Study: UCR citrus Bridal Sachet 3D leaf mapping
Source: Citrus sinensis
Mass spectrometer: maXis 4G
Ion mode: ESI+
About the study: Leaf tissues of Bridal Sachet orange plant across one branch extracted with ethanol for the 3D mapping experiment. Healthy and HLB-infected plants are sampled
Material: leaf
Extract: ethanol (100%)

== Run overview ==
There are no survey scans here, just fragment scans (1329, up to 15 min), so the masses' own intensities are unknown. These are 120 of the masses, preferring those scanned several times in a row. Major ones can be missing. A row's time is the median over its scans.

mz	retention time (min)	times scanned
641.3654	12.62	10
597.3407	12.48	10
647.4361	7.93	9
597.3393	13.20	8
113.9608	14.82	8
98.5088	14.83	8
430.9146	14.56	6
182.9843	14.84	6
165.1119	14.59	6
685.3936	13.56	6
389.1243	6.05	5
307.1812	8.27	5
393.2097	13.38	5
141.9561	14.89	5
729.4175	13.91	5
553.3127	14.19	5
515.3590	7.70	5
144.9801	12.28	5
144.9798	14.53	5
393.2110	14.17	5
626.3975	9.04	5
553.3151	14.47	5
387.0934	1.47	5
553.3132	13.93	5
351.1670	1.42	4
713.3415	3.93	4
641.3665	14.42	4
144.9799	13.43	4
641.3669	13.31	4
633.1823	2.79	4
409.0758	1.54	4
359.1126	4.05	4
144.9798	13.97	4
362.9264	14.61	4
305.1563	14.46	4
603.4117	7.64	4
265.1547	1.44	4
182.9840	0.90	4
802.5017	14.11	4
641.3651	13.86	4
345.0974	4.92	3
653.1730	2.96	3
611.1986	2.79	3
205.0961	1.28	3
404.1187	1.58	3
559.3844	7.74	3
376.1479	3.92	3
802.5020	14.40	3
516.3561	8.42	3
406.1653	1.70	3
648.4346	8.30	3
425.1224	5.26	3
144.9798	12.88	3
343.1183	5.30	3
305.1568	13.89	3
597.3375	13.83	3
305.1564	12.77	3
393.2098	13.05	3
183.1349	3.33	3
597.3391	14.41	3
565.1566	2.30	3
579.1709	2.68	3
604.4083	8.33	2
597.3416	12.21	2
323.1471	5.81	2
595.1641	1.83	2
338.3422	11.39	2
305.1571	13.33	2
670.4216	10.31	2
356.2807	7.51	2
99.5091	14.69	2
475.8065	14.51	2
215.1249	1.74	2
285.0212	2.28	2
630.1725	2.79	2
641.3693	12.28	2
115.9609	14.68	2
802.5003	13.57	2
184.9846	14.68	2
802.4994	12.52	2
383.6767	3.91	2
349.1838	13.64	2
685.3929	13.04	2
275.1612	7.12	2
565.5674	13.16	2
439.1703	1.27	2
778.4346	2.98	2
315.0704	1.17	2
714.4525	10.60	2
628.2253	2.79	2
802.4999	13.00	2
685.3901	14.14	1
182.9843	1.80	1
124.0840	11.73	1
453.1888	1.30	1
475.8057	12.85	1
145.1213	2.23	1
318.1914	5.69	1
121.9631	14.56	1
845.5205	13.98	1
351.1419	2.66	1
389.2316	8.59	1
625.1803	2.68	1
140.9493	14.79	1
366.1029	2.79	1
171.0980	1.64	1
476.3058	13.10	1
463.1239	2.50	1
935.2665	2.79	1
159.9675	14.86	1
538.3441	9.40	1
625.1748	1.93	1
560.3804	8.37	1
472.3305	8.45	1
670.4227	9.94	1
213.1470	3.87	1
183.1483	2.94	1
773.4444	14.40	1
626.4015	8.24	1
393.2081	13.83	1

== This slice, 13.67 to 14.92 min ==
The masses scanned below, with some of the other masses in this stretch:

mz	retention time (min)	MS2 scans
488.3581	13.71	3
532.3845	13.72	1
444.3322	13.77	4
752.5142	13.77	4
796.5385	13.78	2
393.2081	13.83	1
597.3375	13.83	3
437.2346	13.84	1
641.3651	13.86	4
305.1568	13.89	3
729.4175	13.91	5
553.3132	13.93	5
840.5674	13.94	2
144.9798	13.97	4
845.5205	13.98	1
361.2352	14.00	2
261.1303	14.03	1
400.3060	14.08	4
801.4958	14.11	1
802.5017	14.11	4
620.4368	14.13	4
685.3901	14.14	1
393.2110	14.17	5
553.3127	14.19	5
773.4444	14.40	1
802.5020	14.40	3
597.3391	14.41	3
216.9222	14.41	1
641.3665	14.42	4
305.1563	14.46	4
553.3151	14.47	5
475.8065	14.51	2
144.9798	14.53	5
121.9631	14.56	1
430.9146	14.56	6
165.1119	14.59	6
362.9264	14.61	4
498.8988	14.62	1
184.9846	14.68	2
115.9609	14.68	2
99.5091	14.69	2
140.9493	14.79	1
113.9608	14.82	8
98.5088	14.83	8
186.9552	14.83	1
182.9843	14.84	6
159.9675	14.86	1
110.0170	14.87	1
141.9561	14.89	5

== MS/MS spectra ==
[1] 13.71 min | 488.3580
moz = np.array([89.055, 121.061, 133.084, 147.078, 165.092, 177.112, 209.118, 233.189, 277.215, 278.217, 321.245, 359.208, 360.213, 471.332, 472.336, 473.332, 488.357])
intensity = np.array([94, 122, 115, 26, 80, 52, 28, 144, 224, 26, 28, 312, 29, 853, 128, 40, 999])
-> Likely CC(C)(C)CC(C)(C)c1ccc(OCCOCCOCCOCCOCCOCCO)cc1 (C26H46O7, [M+NH4]+).
Peak assignments: 359.208 C18H31O7+ (C8H19N lost); 471.332 C26H47O7+ (NH3 lost); 488.357 precursor
Structure candidates for C26H46O7 [M+NH4]+, most likely first: CC(C)(C)CC(C)(C)c1ccc(OCCOCCOCCOCCOCCOCCO)cc1: 0.76; something else: 0.24

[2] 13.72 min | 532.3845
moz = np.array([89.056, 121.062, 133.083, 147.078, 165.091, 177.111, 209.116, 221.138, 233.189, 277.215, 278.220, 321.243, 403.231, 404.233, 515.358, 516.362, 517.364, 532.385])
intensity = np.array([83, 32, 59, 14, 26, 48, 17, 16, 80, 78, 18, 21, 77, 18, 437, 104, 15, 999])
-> Likely CC(C)(C)CC(C)(C)c1ccc(OCCOCCOCCOCCOCCOCCOCCO)cc1 (C28H50O8, [M+NH4]+).
Peak assignments: 277.215 C18H29O2+; 403.231 C20H35O8+ (C8H19N lost); 515.358 C28H51O8+ (NH3 lost); 532.385 precursor
Structure candidates for C28H50O8 [M+NH4]+, most likely first: CC(C)(C)CC(C)(C)c1ccc(OCCOCCOCCOCCOCCOCCOCCO)cc1: 0.76; CCCCCC(C)(C)c1ccc(OCCOCCOCCOCCOCCOCCOCCO)cc1: 0.04; something else: 0.20

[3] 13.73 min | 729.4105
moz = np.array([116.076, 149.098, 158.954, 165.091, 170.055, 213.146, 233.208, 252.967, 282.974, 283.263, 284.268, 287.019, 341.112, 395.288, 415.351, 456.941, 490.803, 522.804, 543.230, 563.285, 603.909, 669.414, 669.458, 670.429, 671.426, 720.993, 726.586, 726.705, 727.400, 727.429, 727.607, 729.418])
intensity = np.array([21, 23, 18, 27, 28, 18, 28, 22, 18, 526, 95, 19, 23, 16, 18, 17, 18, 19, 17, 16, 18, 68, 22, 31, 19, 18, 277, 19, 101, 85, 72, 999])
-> Best ion formula, uncertain: C36H66KO12+. This ion alone may not settle the call.

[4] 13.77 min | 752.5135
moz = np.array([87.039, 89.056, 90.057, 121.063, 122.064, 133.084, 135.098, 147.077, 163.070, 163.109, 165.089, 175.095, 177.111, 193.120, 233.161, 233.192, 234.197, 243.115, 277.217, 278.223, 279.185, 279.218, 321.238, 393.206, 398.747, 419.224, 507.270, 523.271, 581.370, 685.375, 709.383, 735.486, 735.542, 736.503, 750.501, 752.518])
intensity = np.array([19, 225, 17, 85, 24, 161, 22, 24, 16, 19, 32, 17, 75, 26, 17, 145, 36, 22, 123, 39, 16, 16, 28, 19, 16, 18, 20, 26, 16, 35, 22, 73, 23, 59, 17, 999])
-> Best ion formula, uncertain: C38H74NO13+.

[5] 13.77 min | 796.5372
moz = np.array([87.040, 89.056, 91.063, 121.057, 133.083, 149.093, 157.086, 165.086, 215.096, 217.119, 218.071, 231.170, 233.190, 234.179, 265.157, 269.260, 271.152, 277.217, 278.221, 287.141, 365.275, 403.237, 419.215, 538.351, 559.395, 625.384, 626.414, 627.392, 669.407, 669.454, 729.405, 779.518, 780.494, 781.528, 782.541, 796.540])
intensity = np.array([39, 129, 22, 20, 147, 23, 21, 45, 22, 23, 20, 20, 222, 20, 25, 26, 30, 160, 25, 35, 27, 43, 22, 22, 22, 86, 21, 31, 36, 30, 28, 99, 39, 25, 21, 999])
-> Tentatively Triton X-100.13, CC(C)(C)CC(C)(C)c1ccc(OCCOCCOCCOCCOCCOCCOCCOCCOCCOCCOCCOCCOCCO)cc1 or a related isomer (C40H74O14, [M+NH4]+). A better scan would help confirm this.
Peak assignments: 157.086 C8H13O3+; 265.157 C19H21O+; 271.152 C14H23O5+; 277.217 C18H29O2+; 287.141 C21H19O+; 403.237 C31H31+; 538.351 C26H52NO10+; 626.414 C30H60NO12+ (C10H18O2 lost); 627.392 C30H59O13+ (C10H19NO lost); 669.407 C32H61O14+ (C8H17N lost); 669.454 C37H65O10+; 779.518 C40H75O14+ (NH3 lost); 796.540 precursor
Structure candidates for C40H74O14 [M+NH4]+, most likely first: Triton X-100.13, CC(C)(C)CC(C)(C)c1ccc(OCCOCCOCCOCCOCCOCCOCCOCCOCCOCCOCCOCCOCCO)cc1: 0.30; CCCCCCCCc1ccc(OCCOCCOCCOCCOCCOCCOCCOCCOCCOCCOCCOCCOCCO)cc1: 0.12; something else: 0.58

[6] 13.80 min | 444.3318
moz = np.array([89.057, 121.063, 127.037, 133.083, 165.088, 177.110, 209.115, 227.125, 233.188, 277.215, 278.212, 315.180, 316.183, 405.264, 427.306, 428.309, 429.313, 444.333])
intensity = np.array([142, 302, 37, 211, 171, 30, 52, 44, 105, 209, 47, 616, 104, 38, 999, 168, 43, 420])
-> Likely CC(C)(C)CC(C)(C)c1ccc(OCCOCCOCCOCCOCCO)cc1 (C24H42O6, [M+NH4]+). Class: Benzene and substituted derivatives. A better scan would help confirm this.
Peak assignments: 209.115 C12H17O3+; 227.125 C12H19O4+; 315.180 C16H27O6+ (C8H19N lost); 427.306 C24H43O6+ (NH3 lost); 444.333 precursor
Structure candidates for C24H42O6 [M+NH4]+, most likely first: CC(C)(C)CC(C)(C)c1ccc(OCCOCCOCCOCCOCCO)cc1: 0.72; something else: 0.28

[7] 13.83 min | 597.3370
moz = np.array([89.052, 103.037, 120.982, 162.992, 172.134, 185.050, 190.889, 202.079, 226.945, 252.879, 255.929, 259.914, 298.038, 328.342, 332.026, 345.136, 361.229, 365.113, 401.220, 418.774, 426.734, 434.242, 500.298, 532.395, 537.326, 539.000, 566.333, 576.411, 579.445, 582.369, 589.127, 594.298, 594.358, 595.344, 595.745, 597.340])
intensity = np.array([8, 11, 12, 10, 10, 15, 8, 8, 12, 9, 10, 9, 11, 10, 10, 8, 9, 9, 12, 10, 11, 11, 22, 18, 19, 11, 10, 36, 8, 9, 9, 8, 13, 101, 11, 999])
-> The ion is C30H54KO9+. This ion alone may not settle the call.

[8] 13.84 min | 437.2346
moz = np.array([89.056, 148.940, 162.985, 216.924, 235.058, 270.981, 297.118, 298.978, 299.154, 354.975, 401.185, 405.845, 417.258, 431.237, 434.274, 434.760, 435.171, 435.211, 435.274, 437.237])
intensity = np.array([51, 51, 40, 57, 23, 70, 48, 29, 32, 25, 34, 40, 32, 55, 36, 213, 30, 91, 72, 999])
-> The ion is C18H38NaO10+. This ion alone may not settle the call.

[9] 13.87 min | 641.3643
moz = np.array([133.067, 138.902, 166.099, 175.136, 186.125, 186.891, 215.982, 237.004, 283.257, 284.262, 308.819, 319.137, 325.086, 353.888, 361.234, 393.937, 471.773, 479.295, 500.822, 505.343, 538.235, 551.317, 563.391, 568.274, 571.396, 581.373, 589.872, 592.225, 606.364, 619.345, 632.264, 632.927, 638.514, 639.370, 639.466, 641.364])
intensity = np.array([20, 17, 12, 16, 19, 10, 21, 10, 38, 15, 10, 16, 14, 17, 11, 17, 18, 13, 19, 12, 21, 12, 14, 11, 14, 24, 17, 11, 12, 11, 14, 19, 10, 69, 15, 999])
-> The ion is C32H58KO10+. This ion alone may not settle the call.

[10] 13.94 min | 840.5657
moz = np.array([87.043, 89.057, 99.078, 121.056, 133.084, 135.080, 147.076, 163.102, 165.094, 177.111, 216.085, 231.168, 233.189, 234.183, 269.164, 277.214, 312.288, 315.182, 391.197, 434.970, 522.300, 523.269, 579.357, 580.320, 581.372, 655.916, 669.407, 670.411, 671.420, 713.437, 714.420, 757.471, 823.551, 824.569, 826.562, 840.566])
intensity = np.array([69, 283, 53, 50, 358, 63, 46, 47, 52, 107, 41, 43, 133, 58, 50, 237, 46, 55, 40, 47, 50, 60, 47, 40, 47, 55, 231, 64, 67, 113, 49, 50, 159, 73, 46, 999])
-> Best ion formula, uncertain: C42H82NO15+.

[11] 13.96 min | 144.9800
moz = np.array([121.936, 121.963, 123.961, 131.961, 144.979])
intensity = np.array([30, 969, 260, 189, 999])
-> Likely inorganic or metal-containing ion. A better scan would help confirm this.

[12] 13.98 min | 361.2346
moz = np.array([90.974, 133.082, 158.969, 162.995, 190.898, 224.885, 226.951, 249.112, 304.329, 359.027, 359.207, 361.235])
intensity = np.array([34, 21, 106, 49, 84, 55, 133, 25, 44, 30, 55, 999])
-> Best ion formula, uncertain: C20H34NaO4+. A better scan would help confirm this.

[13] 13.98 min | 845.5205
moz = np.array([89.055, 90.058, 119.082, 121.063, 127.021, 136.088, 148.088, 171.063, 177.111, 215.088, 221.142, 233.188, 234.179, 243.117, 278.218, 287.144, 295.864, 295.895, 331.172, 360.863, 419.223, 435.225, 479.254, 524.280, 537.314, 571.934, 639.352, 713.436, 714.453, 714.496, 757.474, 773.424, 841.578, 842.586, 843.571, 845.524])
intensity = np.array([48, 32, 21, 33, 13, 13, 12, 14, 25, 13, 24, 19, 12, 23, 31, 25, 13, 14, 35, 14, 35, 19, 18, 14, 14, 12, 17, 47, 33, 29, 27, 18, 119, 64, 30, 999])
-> Best ion formula, uncertain: C42H78NaO15+. This ion alone may not settle the call.
Peak assignments: 215.088 C8H16NaO5+; 243.117 C19H15+; 713.436 C36H66NaO12+ (C6H12O3 lost); 773.424 C37H66NaO15+ (C5H12 lost); 845.524 precursor

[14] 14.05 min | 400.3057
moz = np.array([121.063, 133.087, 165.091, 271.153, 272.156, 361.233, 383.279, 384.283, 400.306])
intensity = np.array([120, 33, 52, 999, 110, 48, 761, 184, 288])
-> [M+NH4]+ of C22H38O5; best candidate, uncertain: Triton X-45(n=4), CC(C)(C)CC(C)(C)c1ccc(OCCOCCOCCOCCO)cc1.
Peak assignments: 271.153 C14H23O5+ (C8H19N lost); 383.279 C22H39O5+ (NH3 lost); 400.306 precursor
Structure candidates for C22H38O5 [M+NH4]+, most likely first: Triton X-45(n=4), CC(C)(C)CC(C)(C)c1ccc(OCCOCCOCCOCCO)cc1: 0.67; CCCCCC(C)(C)c1ccc(OCCOCCOCCOCCO)cc1: 0.03; something else: 0.30

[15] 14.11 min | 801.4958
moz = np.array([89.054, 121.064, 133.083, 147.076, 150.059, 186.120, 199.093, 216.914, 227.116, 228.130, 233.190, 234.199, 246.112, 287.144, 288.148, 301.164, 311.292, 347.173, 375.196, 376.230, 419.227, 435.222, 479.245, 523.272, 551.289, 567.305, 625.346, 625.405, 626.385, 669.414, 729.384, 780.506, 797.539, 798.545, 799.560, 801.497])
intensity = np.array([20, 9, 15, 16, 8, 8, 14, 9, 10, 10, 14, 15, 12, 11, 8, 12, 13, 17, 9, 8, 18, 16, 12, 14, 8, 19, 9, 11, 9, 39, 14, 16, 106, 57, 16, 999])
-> The ion is C40H74NaO14+. This ion alone may not settle the call.

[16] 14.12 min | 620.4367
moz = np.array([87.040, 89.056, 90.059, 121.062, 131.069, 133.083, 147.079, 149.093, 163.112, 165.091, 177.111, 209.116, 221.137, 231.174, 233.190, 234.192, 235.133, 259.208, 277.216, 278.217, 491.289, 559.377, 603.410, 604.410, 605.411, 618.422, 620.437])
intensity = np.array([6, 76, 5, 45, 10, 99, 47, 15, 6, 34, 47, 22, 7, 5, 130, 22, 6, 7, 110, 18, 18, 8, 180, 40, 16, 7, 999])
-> [M+NH4]+ of C32H58O10; best candidate, uncertain: Igepal CA, CC(C)(C)CC(C)(C)c1ccc(OCCOCCOCCOCCOCCOCCOCCOCCOCCO)cc1.
Peak assignments: 131.069 C6H11O3+; 147.079 C10H11O+; 209.116 C12H17O3+; 221.137 C10H21O5+; 277.216 C18H29O2+; 559.377 C30H55O9+ (C2H7NO lost); 603.410 C32H59O10+ (NH3 lost); 620.437 precursor
Structure candidates for C32H58O10 [M+NH4]+, most likely first: Igepal CA, CC(C)(C)CC(C)(C)c1ccc(OCCOCCOCCOCCOCCOCCOCCOCCOCCO)cc1: 0.59; CCCCCCCCc1ccc(OCCOCCOCCOCCOCCOCCOCCOCCOCCO)cc1: 0.13; something else: 0.28

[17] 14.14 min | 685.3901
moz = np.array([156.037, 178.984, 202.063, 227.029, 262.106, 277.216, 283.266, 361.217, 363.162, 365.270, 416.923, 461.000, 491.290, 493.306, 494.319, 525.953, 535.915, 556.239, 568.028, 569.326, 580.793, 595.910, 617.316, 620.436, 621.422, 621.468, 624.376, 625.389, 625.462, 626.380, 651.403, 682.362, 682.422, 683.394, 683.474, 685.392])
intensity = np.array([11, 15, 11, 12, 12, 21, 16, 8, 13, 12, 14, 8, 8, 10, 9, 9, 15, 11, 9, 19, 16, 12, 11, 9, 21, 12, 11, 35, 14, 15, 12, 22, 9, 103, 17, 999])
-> The ion is C34H62KO11+. This ion alone may not settle the call.

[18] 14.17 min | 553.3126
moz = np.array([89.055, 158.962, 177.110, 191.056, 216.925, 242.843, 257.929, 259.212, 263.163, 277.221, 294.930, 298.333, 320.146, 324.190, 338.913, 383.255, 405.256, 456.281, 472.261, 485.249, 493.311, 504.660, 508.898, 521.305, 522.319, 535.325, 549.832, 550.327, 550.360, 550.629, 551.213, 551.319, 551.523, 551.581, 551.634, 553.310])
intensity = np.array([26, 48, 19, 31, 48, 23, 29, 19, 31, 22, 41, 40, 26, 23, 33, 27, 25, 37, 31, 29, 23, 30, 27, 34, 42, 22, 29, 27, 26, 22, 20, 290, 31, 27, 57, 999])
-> Best ion formula, uncertain: C28H50KO8+. This ion alone may not settle the call.

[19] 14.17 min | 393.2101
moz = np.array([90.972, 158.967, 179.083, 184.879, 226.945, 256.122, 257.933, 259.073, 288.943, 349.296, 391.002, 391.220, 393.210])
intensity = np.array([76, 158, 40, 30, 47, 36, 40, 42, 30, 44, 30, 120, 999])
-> Best ion formula, uncertain: C16H34NaO9+. This ion alone may not settle the call.

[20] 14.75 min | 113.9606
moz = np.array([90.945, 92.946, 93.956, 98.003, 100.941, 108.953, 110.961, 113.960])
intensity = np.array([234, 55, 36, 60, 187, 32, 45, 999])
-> Likely inorganic or metal-containing ion.

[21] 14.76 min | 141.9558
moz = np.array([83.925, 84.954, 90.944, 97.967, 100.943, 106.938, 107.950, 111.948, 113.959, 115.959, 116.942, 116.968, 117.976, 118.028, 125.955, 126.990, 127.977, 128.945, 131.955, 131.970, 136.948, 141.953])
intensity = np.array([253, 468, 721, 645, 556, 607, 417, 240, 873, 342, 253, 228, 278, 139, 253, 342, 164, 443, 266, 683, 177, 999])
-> Likely inorganic or metal-containing ion. A better scan would help confirm this.

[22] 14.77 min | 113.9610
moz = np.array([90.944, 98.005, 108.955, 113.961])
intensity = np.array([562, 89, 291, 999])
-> Likely inorganic or metal-containing ion.

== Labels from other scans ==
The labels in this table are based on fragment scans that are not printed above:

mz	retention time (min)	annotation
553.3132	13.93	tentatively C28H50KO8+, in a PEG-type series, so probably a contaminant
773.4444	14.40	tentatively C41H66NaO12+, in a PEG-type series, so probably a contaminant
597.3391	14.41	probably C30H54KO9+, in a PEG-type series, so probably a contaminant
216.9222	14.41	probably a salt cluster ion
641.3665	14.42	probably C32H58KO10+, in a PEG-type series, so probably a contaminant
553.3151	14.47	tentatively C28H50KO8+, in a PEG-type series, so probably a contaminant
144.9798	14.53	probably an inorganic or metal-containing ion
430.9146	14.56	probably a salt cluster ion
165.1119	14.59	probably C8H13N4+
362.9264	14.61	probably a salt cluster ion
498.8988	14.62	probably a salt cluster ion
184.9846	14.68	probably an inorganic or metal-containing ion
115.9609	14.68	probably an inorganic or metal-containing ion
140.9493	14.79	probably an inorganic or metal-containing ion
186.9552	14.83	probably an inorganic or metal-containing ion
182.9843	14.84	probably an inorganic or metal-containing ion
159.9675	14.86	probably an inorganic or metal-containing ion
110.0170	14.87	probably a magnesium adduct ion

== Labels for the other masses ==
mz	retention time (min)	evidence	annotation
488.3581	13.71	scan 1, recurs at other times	likely CC(C)(C)CC(C)(C)c1ccc(OCCOCCOCCOCCOCCOCCO)cc1, C26H46O7 [M+NH4]+, usually a lab contaminant (perhaps background, or a peak's tail)
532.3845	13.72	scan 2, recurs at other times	likely CC(C)(C)CC(C)(C)c1ccc(OCCOCCOCCOCCOCCOCCOCCO)cc1, C28H50O8 [M+NH4]+, usually a lab contaminant (perhaps background, or a peak's tail)
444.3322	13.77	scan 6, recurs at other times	likely CC(C)(C)CC(C)(C)c1ccc(OCCOCCOCCOCCOCCO)cc1, C24H42O6 [M+NH4]+, usually a lab contaminant (perhaps background, or a peak's tail)
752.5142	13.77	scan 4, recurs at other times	tentatively C38H74NO13+ (perhaps background, or a peak's tail)
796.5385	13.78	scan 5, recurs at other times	tentatively Triton X-100.13 or an isomer, C40H74O14 [M+NH4]+, usually a lab contaminant (perhaps background, or a peak's tail)
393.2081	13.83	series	likely an ethoxylated polymer, in a series with steps of C2H4O
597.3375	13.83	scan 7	probably C30H54KO9+, in a PEG-type series, so probably a contaminant
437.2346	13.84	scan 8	probably C18H38NaO10+, in a PEG-type series, so probably a contaminant
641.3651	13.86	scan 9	probably C32H58KO10+, in a PEG-type series, so probably a contaminant
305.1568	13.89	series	likely an ethoxylated polymer, in a series with steps of C2H4O
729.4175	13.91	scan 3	tentatively C36H66KO12+, in a PEG-type series, so probably a contaminant
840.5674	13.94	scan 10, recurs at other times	tentatively C42H82NO15+ (perhaps background, or a peak's tail)
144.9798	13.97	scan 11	probably an inorganic or metal-containing ion
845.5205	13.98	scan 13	tentatively C42H78NaO15+
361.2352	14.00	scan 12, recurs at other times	tentatively C20H34NaO4+ (perhaps background, or a peak's tail)
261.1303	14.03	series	likely an ethoxylated polymer, in a series with steps of C2H4O
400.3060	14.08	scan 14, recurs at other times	tentatively Triton X-45(n=4), C22H38O5 [M+NH4]+, usually a lab contaminant (perhaps background, or a peak's tail)
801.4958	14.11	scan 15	probably C40H74NaO14+
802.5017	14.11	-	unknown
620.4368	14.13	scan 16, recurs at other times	tentatively Igepal CA, C32H58O10 [M+NH4]+, usually a lab contaminant (perhaps background, or a peak's tail)
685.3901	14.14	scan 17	probably C34H62KO11+, in a PEG-type series, so probably a contaminant
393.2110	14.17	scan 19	tentatively C16H34NaO9+, in a PEG-type series, so probably a contaminant
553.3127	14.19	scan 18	tentatively C28H50KO8+, in a PEG-type series, so probably a contaminant
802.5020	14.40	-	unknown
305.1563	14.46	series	likely an ethoxylated polymer, in a series with steps of C2H4O
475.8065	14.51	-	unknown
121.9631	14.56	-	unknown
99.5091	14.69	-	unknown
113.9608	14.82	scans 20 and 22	probably an inorganic or metal-containing ion
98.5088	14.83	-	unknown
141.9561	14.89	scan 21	probably an inorganic or metal-containing ion